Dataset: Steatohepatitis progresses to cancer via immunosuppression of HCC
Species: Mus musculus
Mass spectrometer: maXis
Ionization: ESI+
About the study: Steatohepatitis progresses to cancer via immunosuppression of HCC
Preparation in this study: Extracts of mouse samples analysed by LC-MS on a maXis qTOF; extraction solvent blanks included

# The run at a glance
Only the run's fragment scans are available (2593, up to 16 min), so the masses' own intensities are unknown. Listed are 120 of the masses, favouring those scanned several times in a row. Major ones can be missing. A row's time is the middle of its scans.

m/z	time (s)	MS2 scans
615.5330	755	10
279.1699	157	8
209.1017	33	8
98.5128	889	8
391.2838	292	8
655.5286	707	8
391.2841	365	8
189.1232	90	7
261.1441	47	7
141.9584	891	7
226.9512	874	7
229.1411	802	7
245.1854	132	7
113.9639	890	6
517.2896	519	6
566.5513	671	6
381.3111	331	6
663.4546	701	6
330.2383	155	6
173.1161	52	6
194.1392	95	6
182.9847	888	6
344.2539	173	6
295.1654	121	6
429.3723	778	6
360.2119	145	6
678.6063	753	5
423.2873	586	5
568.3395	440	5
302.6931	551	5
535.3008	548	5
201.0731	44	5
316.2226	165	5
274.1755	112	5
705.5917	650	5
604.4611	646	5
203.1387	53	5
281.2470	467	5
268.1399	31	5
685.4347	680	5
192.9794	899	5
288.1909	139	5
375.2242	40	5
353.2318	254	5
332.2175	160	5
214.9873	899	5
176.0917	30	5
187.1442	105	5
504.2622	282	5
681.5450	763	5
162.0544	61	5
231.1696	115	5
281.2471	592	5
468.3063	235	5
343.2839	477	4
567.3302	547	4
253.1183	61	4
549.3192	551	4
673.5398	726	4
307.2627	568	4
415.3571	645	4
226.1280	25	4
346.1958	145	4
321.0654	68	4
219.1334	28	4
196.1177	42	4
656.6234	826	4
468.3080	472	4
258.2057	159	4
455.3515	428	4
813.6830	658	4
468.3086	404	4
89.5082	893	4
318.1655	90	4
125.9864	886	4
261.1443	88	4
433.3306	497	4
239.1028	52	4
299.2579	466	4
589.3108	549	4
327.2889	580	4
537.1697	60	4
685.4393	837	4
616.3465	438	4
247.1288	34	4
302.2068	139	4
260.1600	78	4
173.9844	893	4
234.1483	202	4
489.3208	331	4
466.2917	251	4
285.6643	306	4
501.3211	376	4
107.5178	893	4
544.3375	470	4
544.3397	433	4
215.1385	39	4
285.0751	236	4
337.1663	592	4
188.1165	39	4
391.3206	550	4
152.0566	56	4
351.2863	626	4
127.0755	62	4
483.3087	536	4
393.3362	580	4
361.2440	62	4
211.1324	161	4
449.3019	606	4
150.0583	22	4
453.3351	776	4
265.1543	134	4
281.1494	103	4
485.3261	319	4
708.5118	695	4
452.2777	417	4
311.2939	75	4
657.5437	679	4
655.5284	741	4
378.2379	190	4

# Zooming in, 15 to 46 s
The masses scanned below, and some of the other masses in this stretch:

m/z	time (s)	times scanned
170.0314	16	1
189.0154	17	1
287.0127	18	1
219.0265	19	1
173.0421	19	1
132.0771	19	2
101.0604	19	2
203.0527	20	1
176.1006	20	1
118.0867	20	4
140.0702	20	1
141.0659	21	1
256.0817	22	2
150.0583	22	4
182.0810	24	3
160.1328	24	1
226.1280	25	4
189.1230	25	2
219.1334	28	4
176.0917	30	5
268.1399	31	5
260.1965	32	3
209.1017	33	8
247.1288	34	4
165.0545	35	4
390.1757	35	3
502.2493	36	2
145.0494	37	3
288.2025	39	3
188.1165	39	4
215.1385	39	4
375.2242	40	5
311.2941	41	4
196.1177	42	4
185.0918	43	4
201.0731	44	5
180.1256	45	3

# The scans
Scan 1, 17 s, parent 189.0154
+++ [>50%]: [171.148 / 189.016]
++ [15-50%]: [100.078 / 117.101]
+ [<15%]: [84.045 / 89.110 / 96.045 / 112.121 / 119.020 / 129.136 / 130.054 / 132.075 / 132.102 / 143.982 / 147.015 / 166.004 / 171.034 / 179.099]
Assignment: Unassigned.

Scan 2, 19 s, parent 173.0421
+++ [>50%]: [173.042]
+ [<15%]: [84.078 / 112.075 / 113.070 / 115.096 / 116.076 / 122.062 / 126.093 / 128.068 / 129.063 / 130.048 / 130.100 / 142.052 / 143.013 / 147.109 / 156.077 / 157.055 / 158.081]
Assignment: No annotation.

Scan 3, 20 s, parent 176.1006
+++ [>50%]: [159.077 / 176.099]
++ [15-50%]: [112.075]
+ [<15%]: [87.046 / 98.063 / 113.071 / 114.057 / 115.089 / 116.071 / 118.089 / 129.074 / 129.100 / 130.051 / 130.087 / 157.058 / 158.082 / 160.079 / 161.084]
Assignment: No confident match or formula.

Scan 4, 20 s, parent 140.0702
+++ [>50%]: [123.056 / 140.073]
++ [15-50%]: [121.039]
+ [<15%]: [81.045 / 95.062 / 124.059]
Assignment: Low-mass fragments fit 81.045 C4H5N2+.

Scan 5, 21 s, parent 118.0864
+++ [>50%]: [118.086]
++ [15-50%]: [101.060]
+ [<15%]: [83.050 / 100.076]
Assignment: Peaks explained: 101.060 C5H9O2+, 100.076 C5H10NO+, 83.050 C5H7O+. Composition C5H12NO2+; not identified further. Possibly formed in the source. Estimated probability 1.00.

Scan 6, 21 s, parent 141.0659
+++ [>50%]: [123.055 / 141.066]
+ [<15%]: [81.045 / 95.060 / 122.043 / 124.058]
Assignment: Assigned ions: 123.055 C6H7N2O+, 95.060 C5H7N2+, 81.045 C4H5N2+. Tentatively imidazole propionate, O=C(O)CCc1c[nH]cn1 (C6H8N2O2, [M+H]+). Estimated probability 0.52. Class: Azoles.
Possible structures for C6H8N2O2 [M+H]+ (probability): imidazole propionate, O=C(O)CCc1c[nH]cn1 52%; 2-(1,2-dihydropyrazin-2-yl)acetic acid, O=C(O)CC1C=NC=CN1 5%; other 43%

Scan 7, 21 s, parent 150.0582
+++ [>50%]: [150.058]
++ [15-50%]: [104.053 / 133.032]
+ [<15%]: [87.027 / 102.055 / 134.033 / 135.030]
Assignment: C5H11NO2S, seen as [M+H]+; assigned to Methionine, CSCCC(N)C(=O)O. Estimated probability 0.91.
Possible structures for C5H11NO2S [M+H]+ (probability): Methionine, CSCCC(N)C(=O)O 91%; other 9%

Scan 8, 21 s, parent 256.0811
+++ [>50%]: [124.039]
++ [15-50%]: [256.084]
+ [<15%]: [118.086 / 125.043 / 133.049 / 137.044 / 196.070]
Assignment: Fragments: 137.044 C4H9O5+, 133.049 C5H9O4+, 124.039 C6H6NO2+. Best ion formula, uncertain: C11H14NO6+. Estimated probability 0.62.
Possible structures for C11H13NO6 [M+H]+ (probability): ribosylnicotinic acid, O=C([O-])c1ccc[n+](C2OC(CO)C(O)C2O)c1 12%; O=C(OC1OC(CO)C(O)C1O)c1cccnc1 3%; other 85%

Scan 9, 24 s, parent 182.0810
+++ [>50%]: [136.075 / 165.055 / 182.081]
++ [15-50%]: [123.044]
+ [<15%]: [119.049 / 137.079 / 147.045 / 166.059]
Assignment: Putatively Tyrosine (C9H11NO3, [M+H]+): NC(Cc1ccc(O)cc1)C(=O)O

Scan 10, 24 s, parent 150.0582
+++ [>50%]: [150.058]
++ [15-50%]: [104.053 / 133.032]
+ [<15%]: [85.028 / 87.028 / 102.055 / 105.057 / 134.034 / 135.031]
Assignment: Assigned ions: 133.032 C5H9O2S+, 104.053 C4H10NS+. C5H11NO2S, seen as [M+H]+; assigned to Methionine, CSCCC(N)C(=O)O. Estimated probability 0.91. Class: Carboxylic acids and derivatives.
Possible structures for C5H11NO2S [M+H]+ (probability): Methionine, CSCCC(N)C(=O)O 91%; other 9%

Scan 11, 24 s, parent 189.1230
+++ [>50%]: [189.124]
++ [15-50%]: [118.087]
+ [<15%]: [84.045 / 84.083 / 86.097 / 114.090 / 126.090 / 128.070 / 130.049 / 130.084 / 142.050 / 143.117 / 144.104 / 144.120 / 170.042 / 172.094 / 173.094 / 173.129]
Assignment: Ion C8H17N2O3+, likely [M+H]+ of C8H16N2O3; structure open. Estimated probability 0.98. Class: Carboxylic acids and derivatives.
Possible structures for C8H16N2O3 [M+H]+ (probability): 2-(3-aminopropanoylamino)-3-methylbutanoic acid, CC(C)C(NC(=O)CCN)C(=O)O 31%; Ala-Val, CC(N)C(=O)NC(C(=O)O)C(C)C 6%; other 63%

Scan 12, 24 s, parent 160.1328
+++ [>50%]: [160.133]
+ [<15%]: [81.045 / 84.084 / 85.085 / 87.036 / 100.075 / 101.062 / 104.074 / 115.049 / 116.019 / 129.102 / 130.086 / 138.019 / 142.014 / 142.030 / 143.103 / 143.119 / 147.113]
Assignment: Best ion formula, uncertain: C8H18NO2+.

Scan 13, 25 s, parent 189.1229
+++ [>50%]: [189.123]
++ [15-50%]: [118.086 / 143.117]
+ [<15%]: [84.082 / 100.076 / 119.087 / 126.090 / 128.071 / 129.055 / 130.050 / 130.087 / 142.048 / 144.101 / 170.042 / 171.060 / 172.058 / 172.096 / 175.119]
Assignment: Assigned product ions: 143.117 C7H15N2O+, 118.086 C5H12NO2+. Ion C8H17N2O3+, likely [M+H]+ of C8H16N2O3; structure open. Estimated probability 0.93. Class: Carboxylic acids and derivatives.
Possible structures for C8H16N2O3 [M+H]+ (probability): Ala-Val, CC(N)C(=O)NC(C(=O)O)C(C)C 13%; 2-(3-aminopropanoylamino)-3-methylbutanoic acid, CC(C)C(NC(=O)CCN)C(=O)O 11%; N-alpha-acetyllysine, CC(=O)NC(CCCCN)C(=O)O 3%; other 73%

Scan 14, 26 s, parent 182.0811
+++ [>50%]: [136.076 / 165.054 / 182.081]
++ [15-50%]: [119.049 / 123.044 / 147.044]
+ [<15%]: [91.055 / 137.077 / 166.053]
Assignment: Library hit: Tyrosine; C9H11NO3; [M+H]+; c1cc(O)ccc1CC(N)C(=O)O. Compound class: Organic acids and derivatives / Carboxylic acids and derivatives.

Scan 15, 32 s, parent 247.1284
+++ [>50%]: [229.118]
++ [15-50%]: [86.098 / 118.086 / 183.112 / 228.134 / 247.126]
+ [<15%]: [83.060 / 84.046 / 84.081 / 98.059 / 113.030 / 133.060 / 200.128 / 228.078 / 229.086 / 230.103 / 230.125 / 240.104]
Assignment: [M+H]+ of C10H18N2O5; a weak lead is H-glu-val-oh, CC(C)C(NC(=O)C(N)CCC(=O)O)C(=O)O or something close to it. Estimated probability 0.54.

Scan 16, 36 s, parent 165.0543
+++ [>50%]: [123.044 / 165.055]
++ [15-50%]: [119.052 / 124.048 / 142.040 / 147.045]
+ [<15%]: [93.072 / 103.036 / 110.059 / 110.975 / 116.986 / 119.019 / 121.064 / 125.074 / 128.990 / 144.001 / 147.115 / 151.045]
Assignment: Composition C9H9O3+; not identified further. Estimated probability 1.00.

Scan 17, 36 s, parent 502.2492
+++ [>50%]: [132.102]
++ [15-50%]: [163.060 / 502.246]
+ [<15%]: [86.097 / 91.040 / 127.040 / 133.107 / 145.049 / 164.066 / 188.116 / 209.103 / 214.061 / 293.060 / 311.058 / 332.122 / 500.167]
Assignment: Low-mass fragments fit 132.102 C6H14NO2+, 91.040 C3H7O3+, 86.097 C5H12N+.

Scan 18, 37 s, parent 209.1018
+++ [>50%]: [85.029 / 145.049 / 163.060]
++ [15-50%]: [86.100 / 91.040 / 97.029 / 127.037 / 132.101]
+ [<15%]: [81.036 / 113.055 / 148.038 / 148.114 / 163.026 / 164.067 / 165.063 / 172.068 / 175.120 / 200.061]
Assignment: Ion C8H17O6+, likely [M+H]+ of C8H16O6; structure open. Estimated probability 0.97.
Possible structures for C8H16O6 [M+H]+ (probability): Eleutheroside C, CCOC1OC(CO)C(O)C(O)C1O 42%; Ethyl alpha-fructofuranoside, CCOC1(CO)OC(CO)C(O)C1O 3%; other 55%

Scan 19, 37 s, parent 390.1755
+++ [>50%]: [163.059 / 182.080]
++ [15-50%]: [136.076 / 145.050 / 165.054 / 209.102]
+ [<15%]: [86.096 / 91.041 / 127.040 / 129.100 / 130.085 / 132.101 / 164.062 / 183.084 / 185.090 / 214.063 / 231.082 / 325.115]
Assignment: Best ion formula, uncertain: C17H28NO9+. The call may need more than this one scan.

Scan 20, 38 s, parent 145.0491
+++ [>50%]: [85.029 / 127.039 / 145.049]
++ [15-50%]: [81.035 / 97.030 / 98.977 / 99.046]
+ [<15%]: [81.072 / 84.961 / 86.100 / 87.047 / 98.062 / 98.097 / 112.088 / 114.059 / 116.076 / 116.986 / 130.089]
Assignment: Composition C6H9O4+; not identified further. This scan alone may not settle the call. Estimated probability 0.94.

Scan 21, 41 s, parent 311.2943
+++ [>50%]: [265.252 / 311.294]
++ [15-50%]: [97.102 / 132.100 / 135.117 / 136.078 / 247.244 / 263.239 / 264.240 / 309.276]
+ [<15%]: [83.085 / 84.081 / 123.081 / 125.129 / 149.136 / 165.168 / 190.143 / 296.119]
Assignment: Losses from the precursor: C2H6O to 265.252. Low-mass fragments fit 84.081 C5H10N+, 83.085 C6H11+.

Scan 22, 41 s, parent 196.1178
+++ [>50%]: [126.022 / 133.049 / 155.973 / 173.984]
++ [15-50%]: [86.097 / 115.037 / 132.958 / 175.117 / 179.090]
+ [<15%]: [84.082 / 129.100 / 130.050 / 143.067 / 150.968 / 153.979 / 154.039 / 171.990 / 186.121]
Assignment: Best ion formula, uncertain: C7H18NO5+. Some main peaks are unassigned, so the spectrum may be mixed.

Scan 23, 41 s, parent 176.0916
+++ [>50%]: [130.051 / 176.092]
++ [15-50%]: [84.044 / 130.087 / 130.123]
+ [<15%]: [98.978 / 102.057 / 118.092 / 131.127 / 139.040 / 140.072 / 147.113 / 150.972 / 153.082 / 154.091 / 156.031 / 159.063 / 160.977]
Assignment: Fragments: 130.087 C6H12NO2+, 130.051 C5H8NO3+, 84.044 C4H6NO+. Ion C7H14NO4+, likely [M+H]+ of C7H13NO4; structure open. Estimated probability 0.93. Class: Carboxylic acids and derivatives.
Possible structures for C7H13NO4 [M+H]+ (probability): Poly(gamma-ethyl L-glutamate), CCOC(=O)CCC(N)C(=O)O 38%; other 62%

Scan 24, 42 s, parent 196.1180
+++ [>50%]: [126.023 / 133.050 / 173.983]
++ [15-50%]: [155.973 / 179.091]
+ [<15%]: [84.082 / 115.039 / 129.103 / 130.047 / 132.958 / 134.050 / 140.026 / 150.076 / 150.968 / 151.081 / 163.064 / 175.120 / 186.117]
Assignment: Fragment formulas: 179.091 C7H15O5+, 133.050 C5H9O4+. Best ion formula, uncertain: C7H18NO5+. Some main peaks are unassigned, so the spectrum may be mixed.

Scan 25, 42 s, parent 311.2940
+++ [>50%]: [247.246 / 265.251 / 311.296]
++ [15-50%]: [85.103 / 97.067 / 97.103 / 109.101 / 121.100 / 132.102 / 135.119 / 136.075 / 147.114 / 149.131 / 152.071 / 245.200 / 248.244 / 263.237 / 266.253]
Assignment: Composition C20H39O2+; not identified further. Some main peaks are unassigned, so the spectrum may be mixed.

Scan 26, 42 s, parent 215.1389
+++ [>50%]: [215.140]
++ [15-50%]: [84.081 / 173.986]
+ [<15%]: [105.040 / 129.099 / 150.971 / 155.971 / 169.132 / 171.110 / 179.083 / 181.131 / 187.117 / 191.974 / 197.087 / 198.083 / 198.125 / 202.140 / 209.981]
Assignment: Best ion formula, uncertain: C10H19N2O3+.

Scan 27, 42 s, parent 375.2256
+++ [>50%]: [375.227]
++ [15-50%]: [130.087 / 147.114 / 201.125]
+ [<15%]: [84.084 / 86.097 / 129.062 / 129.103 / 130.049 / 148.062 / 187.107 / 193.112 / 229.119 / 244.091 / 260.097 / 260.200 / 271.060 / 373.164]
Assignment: Best ion formula, uncertain: C21H31N2O4+. This scan alone may not settle the call.

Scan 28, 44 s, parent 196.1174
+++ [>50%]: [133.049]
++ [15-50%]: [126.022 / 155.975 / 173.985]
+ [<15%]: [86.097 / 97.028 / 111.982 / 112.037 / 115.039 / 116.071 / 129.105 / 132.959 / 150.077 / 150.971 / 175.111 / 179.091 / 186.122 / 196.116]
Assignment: Ion C7H18NO5+, likely [M+NH4]+ of C7H14O5; structure open. Estimated probability 0.77.
Possible structures for C7H14O5 [M+NH4]+ (probability): 2-ethoxyoxane-3,4,5-triol, CCOC1OCC(O)C(O)C1O 10%; other 90%

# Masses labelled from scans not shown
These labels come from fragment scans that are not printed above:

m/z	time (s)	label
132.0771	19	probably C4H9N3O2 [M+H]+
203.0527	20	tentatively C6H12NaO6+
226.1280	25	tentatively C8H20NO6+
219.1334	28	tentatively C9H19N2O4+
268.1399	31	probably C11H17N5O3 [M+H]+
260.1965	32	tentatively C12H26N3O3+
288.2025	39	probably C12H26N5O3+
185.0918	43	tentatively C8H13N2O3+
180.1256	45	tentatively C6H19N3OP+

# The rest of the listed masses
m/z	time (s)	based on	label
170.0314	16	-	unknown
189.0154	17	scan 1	unknown
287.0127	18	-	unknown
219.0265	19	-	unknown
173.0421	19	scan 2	unknown
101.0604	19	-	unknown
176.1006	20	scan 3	unknown
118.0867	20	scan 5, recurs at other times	C5H12NO2+ (perhaps background, or a peak's tail)
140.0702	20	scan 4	unknown
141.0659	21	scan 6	tentatively imidazole propionate, C6H8N2O2 [M+H]+
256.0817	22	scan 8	tentatively C11H14NO6+
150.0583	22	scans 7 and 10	Methionine, C5H11NO2S [M+H]+
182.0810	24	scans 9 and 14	putatively Tyrosine, C9H11NO3 [M+H]+
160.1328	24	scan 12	tentatively C8H18NO2+
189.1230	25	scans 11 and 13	probably C8H16N2O3 [M+H]+
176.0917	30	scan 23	probably C7H13NO4 [M+H]+
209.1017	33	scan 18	probably C8H16O6 [M+H]+
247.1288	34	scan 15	tentatively H-glu-val-oh or an isomer, C10H18N2O5 [M+H]+
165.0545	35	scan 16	C9H9O3+
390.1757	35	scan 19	tentatively C17H28NO9+
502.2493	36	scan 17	unknown
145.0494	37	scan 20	probably C6H9O4+
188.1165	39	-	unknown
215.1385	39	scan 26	tentatively C10H19N2O3+
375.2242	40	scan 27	tentatively C21H31N2O4+
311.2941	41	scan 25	probably C20H39O2+ (the spectrum may be mixed)
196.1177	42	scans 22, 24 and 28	probably C7H14O5 [M+NH4]+
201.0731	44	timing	probably [M+Na]+ of the molecule that gives 196.1177 (C7H14O5)

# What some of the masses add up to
- At 42 s, 2 masses probably come from one molecule, C7H14O5: 196.1177 [M+NH4]+ and 201.0731 [M+Na]+.